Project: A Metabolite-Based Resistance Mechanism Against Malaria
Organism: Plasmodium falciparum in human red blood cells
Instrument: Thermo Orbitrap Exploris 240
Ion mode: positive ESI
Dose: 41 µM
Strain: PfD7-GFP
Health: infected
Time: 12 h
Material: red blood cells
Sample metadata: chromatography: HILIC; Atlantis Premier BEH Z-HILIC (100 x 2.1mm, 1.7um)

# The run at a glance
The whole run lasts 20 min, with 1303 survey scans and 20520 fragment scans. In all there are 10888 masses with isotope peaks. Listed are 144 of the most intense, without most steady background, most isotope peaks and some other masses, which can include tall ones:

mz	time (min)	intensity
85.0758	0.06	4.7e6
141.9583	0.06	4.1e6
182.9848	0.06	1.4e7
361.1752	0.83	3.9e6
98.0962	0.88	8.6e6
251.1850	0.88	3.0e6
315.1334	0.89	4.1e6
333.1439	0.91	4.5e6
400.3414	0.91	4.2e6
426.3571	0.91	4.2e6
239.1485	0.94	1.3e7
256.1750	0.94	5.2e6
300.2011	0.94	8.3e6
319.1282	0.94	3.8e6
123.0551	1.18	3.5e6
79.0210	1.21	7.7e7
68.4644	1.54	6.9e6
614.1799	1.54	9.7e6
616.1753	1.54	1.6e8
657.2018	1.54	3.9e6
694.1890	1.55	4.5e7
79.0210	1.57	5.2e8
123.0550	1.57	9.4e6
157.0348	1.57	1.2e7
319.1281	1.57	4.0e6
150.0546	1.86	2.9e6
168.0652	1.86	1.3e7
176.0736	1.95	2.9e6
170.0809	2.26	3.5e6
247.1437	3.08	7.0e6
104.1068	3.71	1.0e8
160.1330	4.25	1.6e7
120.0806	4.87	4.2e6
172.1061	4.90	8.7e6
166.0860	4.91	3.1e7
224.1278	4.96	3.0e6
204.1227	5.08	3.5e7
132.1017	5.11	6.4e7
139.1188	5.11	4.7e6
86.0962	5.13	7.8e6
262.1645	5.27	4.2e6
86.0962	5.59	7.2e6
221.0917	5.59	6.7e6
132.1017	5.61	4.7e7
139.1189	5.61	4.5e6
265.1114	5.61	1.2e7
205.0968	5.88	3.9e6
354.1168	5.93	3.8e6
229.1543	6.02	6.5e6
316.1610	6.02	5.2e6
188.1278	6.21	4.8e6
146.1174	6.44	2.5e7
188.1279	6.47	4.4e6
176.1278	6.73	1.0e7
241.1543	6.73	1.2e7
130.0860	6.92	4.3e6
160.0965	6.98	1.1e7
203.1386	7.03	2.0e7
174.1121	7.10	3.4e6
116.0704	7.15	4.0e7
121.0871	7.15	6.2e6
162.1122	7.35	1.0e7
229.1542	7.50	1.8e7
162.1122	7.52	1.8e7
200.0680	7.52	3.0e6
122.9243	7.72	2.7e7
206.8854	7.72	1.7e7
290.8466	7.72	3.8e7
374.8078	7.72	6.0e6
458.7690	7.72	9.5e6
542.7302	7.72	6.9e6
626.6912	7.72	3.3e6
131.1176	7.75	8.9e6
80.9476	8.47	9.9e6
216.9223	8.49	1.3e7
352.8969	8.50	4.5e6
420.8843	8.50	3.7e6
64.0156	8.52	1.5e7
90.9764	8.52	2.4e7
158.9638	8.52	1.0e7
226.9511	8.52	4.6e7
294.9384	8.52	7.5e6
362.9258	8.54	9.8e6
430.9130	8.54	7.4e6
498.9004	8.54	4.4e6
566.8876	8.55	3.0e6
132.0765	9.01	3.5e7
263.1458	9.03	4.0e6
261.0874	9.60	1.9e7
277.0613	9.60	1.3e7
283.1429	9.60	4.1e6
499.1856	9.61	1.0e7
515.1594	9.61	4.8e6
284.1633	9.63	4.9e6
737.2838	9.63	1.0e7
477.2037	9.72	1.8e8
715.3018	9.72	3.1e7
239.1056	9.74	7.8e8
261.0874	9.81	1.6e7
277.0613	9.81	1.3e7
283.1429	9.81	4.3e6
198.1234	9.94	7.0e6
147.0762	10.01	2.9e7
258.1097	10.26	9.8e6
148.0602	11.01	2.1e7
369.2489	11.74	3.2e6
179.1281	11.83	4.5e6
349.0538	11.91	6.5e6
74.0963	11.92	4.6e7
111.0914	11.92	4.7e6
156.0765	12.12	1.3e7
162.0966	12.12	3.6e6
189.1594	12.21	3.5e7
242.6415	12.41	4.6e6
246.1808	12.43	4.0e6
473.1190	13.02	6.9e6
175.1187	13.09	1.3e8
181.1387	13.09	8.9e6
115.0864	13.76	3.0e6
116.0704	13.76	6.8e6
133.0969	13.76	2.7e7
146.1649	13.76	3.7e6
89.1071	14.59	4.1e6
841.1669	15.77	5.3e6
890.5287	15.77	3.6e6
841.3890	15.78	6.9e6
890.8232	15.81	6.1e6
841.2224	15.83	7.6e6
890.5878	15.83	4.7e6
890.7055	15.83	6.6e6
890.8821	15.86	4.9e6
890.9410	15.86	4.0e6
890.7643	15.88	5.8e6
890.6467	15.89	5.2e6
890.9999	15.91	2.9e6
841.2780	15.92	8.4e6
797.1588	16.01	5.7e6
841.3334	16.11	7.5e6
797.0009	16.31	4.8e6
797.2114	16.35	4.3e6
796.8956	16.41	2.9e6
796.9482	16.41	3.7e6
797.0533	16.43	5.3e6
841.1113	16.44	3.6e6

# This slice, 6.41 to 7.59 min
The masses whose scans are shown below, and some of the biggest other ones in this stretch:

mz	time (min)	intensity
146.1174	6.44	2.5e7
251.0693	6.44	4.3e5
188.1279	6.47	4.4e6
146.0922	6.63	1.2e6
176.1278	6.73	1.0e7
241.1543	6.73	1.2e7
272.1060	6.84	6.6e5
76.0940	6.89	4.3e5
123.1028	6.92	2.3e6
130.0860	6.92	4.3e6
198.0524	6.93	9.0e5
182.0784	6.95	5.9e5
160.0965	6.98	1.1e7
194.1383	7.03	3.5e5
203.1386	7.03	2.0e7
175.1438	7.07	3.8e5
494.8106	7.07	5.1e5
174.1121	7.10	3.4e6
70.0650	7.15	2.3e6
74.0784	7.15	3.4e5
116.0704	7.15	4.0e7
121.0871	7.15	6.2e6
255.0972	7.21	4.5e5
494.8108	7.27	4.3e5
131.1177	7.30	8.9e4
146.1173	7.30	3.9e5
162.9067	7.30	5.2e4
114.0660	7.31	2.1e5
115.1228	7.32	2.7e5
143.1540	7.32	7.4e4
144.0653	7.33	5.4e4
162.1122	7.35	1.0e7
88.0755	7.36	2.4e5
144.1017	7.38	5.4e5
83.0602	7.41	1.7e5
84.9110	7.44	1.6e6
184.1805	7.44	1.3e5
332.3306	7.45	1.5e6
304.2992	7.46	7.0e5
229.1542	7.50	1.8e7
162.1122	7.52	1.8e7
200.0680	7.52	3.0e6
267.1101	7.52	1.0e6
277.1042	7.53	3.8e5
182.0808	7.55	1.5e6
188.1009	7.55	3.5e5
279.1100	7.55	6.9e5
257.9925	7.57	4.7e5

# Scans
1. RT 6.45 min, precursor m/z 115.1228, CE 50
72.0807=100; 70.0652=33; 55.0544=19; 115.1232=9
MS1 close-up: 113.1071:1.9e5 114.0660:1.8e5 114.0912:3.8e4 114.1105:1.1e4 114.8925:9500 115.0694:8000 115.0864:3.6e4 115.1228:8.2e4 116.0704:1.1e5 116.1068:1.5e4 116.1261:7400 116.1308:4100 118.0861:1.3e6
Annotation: Likely formula C6H14N2 ([M+H]+, ion C6H15N2+). Estimated probability 0.74.
Peaks:
- 115.1232: C6H15N2+ (precursor)
- 72.0807: C4H10N+
- 70.0652: C4H8N+
- 55.0544: C4H7+
Candidates for C6H14N2 [M+H]+, with the chance of each:
- 2,4,5-trimethylimidazolidine, CC1NC(C)C(C)N1 (5%)
- 2-methyl-1,3-diazepane, CC1NCCCCN1 (4%)
- N'-ethenylbutane-1,4-diamine, C=CNCCCCN (4%)
- 2-(aziridin-1-yl)-2-methylpropan-1-amine, CC(C)(CN)N1CC1 (3%)
- not listed (84%)

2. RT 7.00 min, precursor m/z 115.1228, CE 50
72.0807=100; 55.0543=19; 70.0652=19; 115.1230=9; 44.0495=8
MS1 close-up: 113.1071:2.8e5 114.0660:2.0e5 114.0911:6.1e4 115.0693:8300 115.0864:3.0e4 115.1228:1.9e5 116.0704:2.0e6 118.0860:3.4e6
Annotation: Likely formula C6H14N2 ([M+H]+, ion C6H15N2+). Estimated probability 0.74.
Peaks:
- 115.1230: C6H15N2+ (precursor)
- 72.0807: C4H10N+
- 70.0652: C4H8N+
- 55.0543: C4H7+
- 44.0495: C2H6N+
Candidates for C6H14N2 [M+H]+, with the chance of each:
- 2,4,5-trimethylimidazolidine, CC1NC(C)C(C)N1 (5%)
- 2-methyl-1,3-diazepane, CC1NCCCCN1 (4%)
- N'-ethenylbutane-1,4-diamine, C=CNCCCCN (4%)
- 2-(aziridin-1-yl)-2-methylpropan-1-amine, CC(C)(CN)N1CC1 (3%)
- not listed (84%)

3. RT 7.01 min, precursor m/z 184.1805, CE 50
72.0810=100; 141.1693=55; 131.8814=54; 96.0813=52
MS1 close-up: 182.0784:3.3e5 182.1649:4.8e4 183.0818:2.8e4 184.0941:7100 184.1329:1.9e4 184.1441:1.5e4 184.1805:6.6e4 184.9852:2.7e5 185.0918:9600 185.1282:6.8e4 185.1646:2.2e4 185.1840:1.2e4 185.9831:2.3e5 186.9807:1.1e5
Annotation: Likely formula C10H21N3 ([M+H]+, ion C10H22N3+). Estimated probability 0.74.
Peaks:
- 96.0813: C6H10N+
- 72.0810: C4H10N+

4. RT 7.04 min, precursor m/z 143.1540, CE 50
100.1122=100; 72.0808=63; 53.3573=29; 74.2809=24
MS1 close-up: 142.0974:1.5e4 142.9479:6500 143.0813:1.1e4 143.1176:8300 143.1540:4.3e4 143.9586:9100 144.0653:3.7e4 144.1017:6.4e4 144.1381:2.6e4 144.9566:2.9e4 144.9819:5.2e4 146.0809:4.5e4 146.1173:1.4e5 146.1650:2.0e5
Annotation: The ion is C8H19N2+. Estimated probability 1.00.
Peaks:
- 100.1122: C6H14N+
- 72.0808: C4H10N+

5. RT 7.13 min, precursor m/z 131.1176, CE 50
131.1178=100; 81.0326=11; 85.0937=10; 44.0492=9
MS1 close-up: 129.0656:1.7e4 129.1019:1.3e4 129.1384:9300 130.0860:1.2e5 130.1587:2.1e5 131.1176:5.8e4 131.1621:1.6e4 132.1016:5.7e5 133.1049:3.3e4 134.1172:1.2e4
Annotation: Ion formula probably C6H15N2O+.

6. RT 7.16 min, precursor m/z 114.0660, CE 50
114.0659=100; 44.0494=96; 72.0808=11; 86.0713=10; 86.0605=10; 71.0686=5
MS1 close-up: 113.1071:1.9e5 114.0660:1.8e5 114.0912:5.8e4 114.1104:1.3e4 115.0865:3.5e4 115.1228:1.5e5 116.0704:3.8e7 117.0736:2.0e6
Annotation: Likely Creatinine, CN1CC(=O)NC1=N (C4H7N3O, [M+H]+). Estimated probability 0.87. Class: Carboxylic acids and derivatives.
Peaks:
- 114.0659: C4H8N3O+ (precursor)
- 86.0713: C3H8N3+
- 44.0494: C2H6N+
Candidates for C4H7N3O [M+H]+, with the chance of each:
- Creatinine, CN1CC(=O)NC1=N (87%)
- not listed (13%)

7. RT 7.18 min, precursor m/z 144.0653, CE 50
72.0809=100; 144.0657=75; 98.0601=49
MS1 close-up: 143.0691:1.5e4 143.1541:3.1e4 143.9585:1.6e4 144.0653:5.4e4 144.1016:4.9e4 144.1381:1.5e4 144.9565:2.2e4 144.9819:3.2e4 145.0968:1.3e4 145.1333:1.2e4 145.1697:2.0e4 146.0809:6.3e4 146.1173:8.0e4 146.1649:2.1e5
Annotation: Likely formula C6H9NO3 ([M+H]+, ion C6H10NO3+). This scan alone may not settle the call. Estimated probability 0.82. The spectrum may be mixed.
Peaks:
- 144.0657: C6H10NO3+ (precursor)
- 98.0601: C5H8NO+
- 72.0809: C4H10N+
Candidates for C6H9NO3 [M+H]+, with the chance of each:
- Trimethadione, CN1C(=O)OC(C)(C)C1=O (20%)
- not listed (80%)

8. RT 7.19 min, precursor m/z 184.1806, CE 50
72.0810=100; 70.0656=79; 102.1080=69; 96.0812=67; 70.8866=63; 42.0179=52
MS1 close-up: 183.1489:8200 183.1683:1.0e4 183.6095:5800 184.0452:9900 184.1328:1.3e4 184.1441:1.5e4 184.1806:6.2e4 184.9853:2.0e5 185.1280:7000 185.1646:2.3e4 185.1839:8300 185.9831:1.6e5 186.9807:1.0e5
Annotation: Ion formula probably C10H22N3+. Estimated probability 0.68.
Peaks:
- 96.0812: C6H10N+
- 72.0810: C4H10N+
- 70.0656: C4H8N+
Candidates for C10H21N3 [M+H]+, with the chance of each:
- CN(C)CCN(C)C1C=CNCC1 (in silico) (12%)
- not listed (88%)

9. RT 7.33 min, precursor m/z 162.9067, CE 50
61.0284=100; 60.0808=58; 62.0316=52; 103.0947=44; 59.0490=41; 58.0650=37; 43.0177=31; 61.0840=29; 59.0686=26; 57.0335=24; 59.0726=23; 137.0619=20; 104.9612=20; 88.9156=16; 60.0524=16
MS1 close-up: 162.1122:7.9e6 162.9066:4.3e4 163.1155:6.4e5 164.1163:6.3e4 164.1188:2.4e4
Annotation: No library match. No confident formula. The spectrum may be mixed.

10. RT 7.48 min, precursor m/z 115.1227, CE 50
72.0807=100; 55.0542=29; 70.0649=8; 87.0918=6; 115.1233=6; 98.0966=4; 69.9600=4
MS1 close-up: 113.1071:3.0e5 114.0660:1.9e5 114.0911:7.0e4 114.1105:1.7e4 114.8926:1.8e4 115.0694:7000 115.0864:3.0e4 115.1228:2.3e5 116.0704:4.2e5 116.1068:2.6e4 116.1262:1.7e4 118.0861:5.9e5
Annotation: Likely formula C6H14N2 ([M+H]+, ion C6H15N2+). Estimated probability 0.74.
Peaks:
- 115.1233: C6H15N2+ (precursor)
- 98.0966: C6H12N+
- 87.0918: C4H11N2+
- 72.0807: C4H10N+
- 70.0649: C4H8N+
- 55.0542: C4H7+
Candidates for C6H14N2 [M+H]+, with the chance of each:
- 2,4,5-trimethylimidazolidine, CC1NC(C)C(C)N1 (5%)
- 2-methyl-1,3-diazepane, CC1NCCCCN1 (4%)
- N'-ethenylbutane-1,4-diamine, C=CNCCCCN (4%)
- 2-(aziridin-1-yl)-2-methylpropan-1-amine, CC(C)(CN)N1CC1 (3%)
- not listed (84%)

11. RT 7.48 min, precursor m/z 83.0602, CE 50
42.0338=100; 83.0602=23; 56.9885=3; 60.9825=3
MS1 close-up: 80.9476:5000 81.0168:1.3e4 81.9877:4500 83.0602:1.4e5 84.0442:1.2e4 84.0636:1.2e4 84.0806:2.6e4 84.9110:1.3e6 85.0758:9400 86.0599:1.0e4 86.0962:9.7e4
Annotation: The ion is C4H7N2+. Estimated probability 0.99.
Peaks:
- 83.0602: C4H7N2+ (precursor)
- 42.0338: C2H4N+

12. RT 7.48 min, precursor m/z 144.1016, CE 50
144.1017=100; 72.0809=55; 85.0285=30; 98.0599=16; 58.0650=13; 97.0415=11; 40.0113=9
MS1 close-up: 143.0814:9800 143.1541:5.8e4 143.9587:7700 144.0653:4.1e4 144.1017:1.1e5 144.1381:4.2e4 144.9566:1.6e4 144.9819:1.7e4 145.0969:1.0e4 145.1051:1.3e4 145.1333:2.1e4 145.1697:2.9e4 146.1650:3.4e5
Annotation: The ion is C7H14NO2+. Estimated probability 0.95.
Peaks:
- 144.1017: C7H14NO2+ (precursor)
- 98.0599: C5H8NO+
- 85.0285: C4H5O2+
- 72.0809: C4H10N+
- 58.0650: C3H8N+

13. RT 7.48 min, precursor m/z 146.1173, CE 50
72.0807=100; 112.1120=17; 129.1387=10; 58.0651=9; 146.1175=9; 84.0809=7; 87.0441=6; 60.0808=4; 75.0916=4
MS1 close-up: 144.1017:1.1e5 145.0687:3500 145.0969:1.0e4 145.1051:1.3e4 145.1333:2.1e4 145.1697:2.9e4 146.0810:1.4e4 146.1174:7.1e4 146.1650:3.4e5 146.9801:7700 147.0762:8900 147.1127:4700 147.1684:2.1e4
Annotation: The ion is C7H16NO2+. Estimated probability 1.00. Class: Carboxylic acids and derivatives.
Peaks:
- 146.1175: C7H16NO2+ (precursor)
- 87.0441: C4H7O2+
- 84.0809: C5H10N+
- 72.0807: C4H10N+
- 60.0808: C3H10N+
- 58.0651: C3H8N+

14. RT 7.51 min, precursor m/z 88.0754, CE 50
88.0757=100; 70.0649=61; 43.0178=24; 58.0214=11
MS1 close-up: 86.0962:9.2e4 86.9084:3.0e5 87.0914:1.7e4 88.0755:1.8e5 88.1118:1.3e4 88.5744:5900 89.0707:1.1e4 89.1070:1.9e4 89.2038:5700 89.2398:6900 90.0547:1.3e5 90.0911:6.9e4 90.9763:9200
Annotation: Likely formula C4H9NO ([M+H]+, ion C4H10NO+). Estimated probability 0.90.
Peaks:
- 88.0757: C4H10NO+ (precursor)
- 70.0649: C4H8N+
- 43.0178: C2H3O+
Candidates for C4H9NO [M+H]+, with the chance of each:
- 3-aminobut-3-en-2-ol, C=C(N)C(C)O (10%)
- 2-(1-Aziridinyl)ethanol, OCCN1CC1 (6%)
- (1-methylaziridin-2-yl)methanol, CN1CC1CO (4%)
- not listed (80%)

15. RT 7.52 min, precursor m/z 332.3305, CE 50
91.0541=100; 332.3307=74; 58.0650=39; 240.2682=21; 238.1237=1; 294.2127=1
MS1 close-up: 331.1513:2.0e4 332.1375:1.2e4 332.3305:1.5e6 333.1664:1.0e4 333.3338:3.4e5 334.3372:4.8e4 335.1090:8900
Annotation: The ion is C23H42N+. Estimated probability 1.00. Class: Benzene and substituted derivatives.
Peaks:
- 332.3307: C23H42N+ (precursor)
- 240.2682: C16H34N+
- 91.0541: C7H7+
- 58.0650: C3H8N+

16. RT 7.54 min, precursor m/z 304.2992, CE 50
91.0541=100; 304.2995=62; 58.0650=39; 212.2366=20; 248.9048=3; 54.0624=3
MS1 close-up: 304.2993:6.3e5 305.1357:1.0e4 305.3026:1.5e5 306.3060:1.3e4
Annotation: The ion is C21H38N+. Estimated probability 1.00. Class: Benzene and substituted derivatives.
Peaks:
- 304.2995: C21H38N+ (precursor)
- 212.2366: C14H30N+
- 91.0541: C7H7+
- 58.0650: C3H8N+

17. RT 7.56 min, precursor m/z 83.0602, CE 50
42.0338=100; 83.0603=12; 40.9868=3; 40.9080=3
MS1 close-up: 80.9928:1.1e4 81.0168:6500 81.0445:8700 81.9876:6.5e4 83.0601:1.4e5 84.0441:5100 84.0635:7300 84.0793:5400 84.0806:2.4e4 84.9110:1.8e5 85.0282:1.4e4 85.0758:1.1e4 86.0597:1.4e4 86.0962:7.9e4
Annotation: The ion is C4H7N2+. Estimated probability 1.00.
Peaks:
- 83.0603: C4H7N2+ (precursor)
- 42.0338: C2H4N+

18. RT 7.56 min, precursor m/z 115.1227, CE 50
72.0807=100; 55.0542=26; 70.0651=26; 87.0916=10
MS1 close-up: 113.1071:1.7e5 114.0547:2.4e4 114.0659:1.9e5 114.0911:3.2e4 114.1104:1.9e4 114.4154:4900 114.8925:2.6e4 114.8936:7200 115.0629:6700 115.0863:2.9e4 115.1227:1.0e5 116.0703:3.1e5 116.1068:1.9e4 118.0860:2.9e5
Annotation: Likely formula C6H14N2 ([M+H]+, ion C6H15N2+). Estimated probability 0.74.
Peaks:
- 87.0916: C4H11N2+
- 72.0807: C4H10N+
- 70.0651: C4H8N+
- 55.0542: C4H7+
Candidates for C6H14N2 [M+H]+, with the chance of each:
- 2,4,5-trimethylimidazolidine, CC1NC(C)C(C)N1 (5%)
- 2-methyl-1,3-diazepane, CC1NCCCCN1 (4%)
- N'-ethenylbutane-1,4-diamine, C=CNCCCCN (4%)
- 2-(aziridin-1-yl)-2-methylpropan-1-amine, CC(C)(CN)N1CC1 (3%)
- not listed (84%)

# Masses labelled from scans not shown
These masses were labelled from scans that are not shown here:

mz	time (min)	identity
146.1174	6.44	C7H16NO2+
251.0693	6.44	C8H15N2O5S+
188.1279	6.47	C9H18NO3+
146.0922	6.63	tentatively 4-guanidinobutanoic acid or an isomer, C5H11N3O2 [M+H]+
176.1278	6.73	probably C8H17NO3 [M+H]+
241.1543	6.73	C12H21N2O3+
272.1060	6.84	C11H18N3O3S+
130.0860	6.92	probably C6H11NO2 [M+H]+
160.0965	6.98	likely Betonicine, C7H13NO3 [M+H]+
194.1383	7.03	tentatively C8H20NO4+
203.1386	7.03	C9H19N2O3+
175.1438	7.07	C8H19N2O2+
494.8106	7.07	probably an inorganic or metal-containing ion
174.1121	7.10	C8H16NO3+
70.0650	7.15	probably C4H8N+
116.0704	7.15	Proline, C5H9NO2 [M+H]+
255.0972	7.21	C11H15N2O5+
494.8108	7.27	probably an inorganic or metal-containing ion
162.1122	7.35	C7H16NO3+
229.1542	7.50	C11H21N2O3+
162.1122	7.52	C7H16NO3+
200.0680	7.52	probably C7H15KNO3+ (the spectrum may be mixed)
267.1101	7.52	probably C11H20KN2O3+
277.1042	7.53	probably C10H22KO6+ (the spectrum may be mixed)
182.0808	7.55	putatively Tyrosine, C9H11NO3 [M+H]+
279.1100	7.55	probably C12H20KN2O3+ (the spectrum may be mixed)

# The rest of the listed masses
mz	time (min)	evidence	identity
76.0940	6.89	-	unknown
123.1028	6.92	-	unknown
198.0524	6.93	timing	probably [M+K]+ of the molecule that gives 160.0965 (likely Betonicine)
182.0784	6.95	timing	probably [M+Na]+ of the molecule that gives 160.0965 (likely Betonicine)
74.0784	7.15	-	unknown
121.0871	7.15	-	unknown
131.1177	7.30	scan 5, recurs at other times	tentatively C6H15N2O+ (perhaps background, or a peak's tail)
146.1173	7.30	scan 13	C7H16NO2+
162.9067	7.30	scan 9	unknown
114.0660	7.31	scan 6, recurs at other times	likely Creatinine, C4H7N3O [M+H]+ (perhaps background, or a peak's tail)
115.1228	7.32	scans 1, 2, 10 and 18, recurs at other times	probably C6H14N2 [M+H]+ (perhaps background, or a peak's tail)
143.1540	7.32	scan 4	C8H19N2+
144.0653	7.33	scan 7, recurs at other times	probably C6H9NO3 [M+H]+ (the spectrum may be mixed) (perhaps background, or a peak's tail)
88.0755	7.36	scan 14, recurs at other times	probably C4H9NO [M+H]+ (perhaps background, or a peak's tail)
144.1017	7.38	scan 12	C7H14NO2+
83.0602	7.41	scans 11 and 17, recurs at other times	C4H7N2+ (perhaps background, or a peak's tail)
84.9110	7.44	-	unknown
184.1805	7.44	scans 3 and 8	probably C10H21N3 [M+H]+
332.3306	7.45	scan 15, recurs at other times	C23H42N+ (perhaps background, or a peak's tail)
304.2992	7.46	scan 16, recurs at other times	C21H38N+ (perhaps background, or a peak's tail)
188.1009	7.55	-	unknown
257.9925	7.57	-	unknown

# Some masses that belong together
- At 6.98 min, 3 masses probably come from one molecule, likely Betonicine (C7H13NO3): 160.0965 [M+H]+, 182.0784 [M+Na]+ and 198.0524 [M+K]+.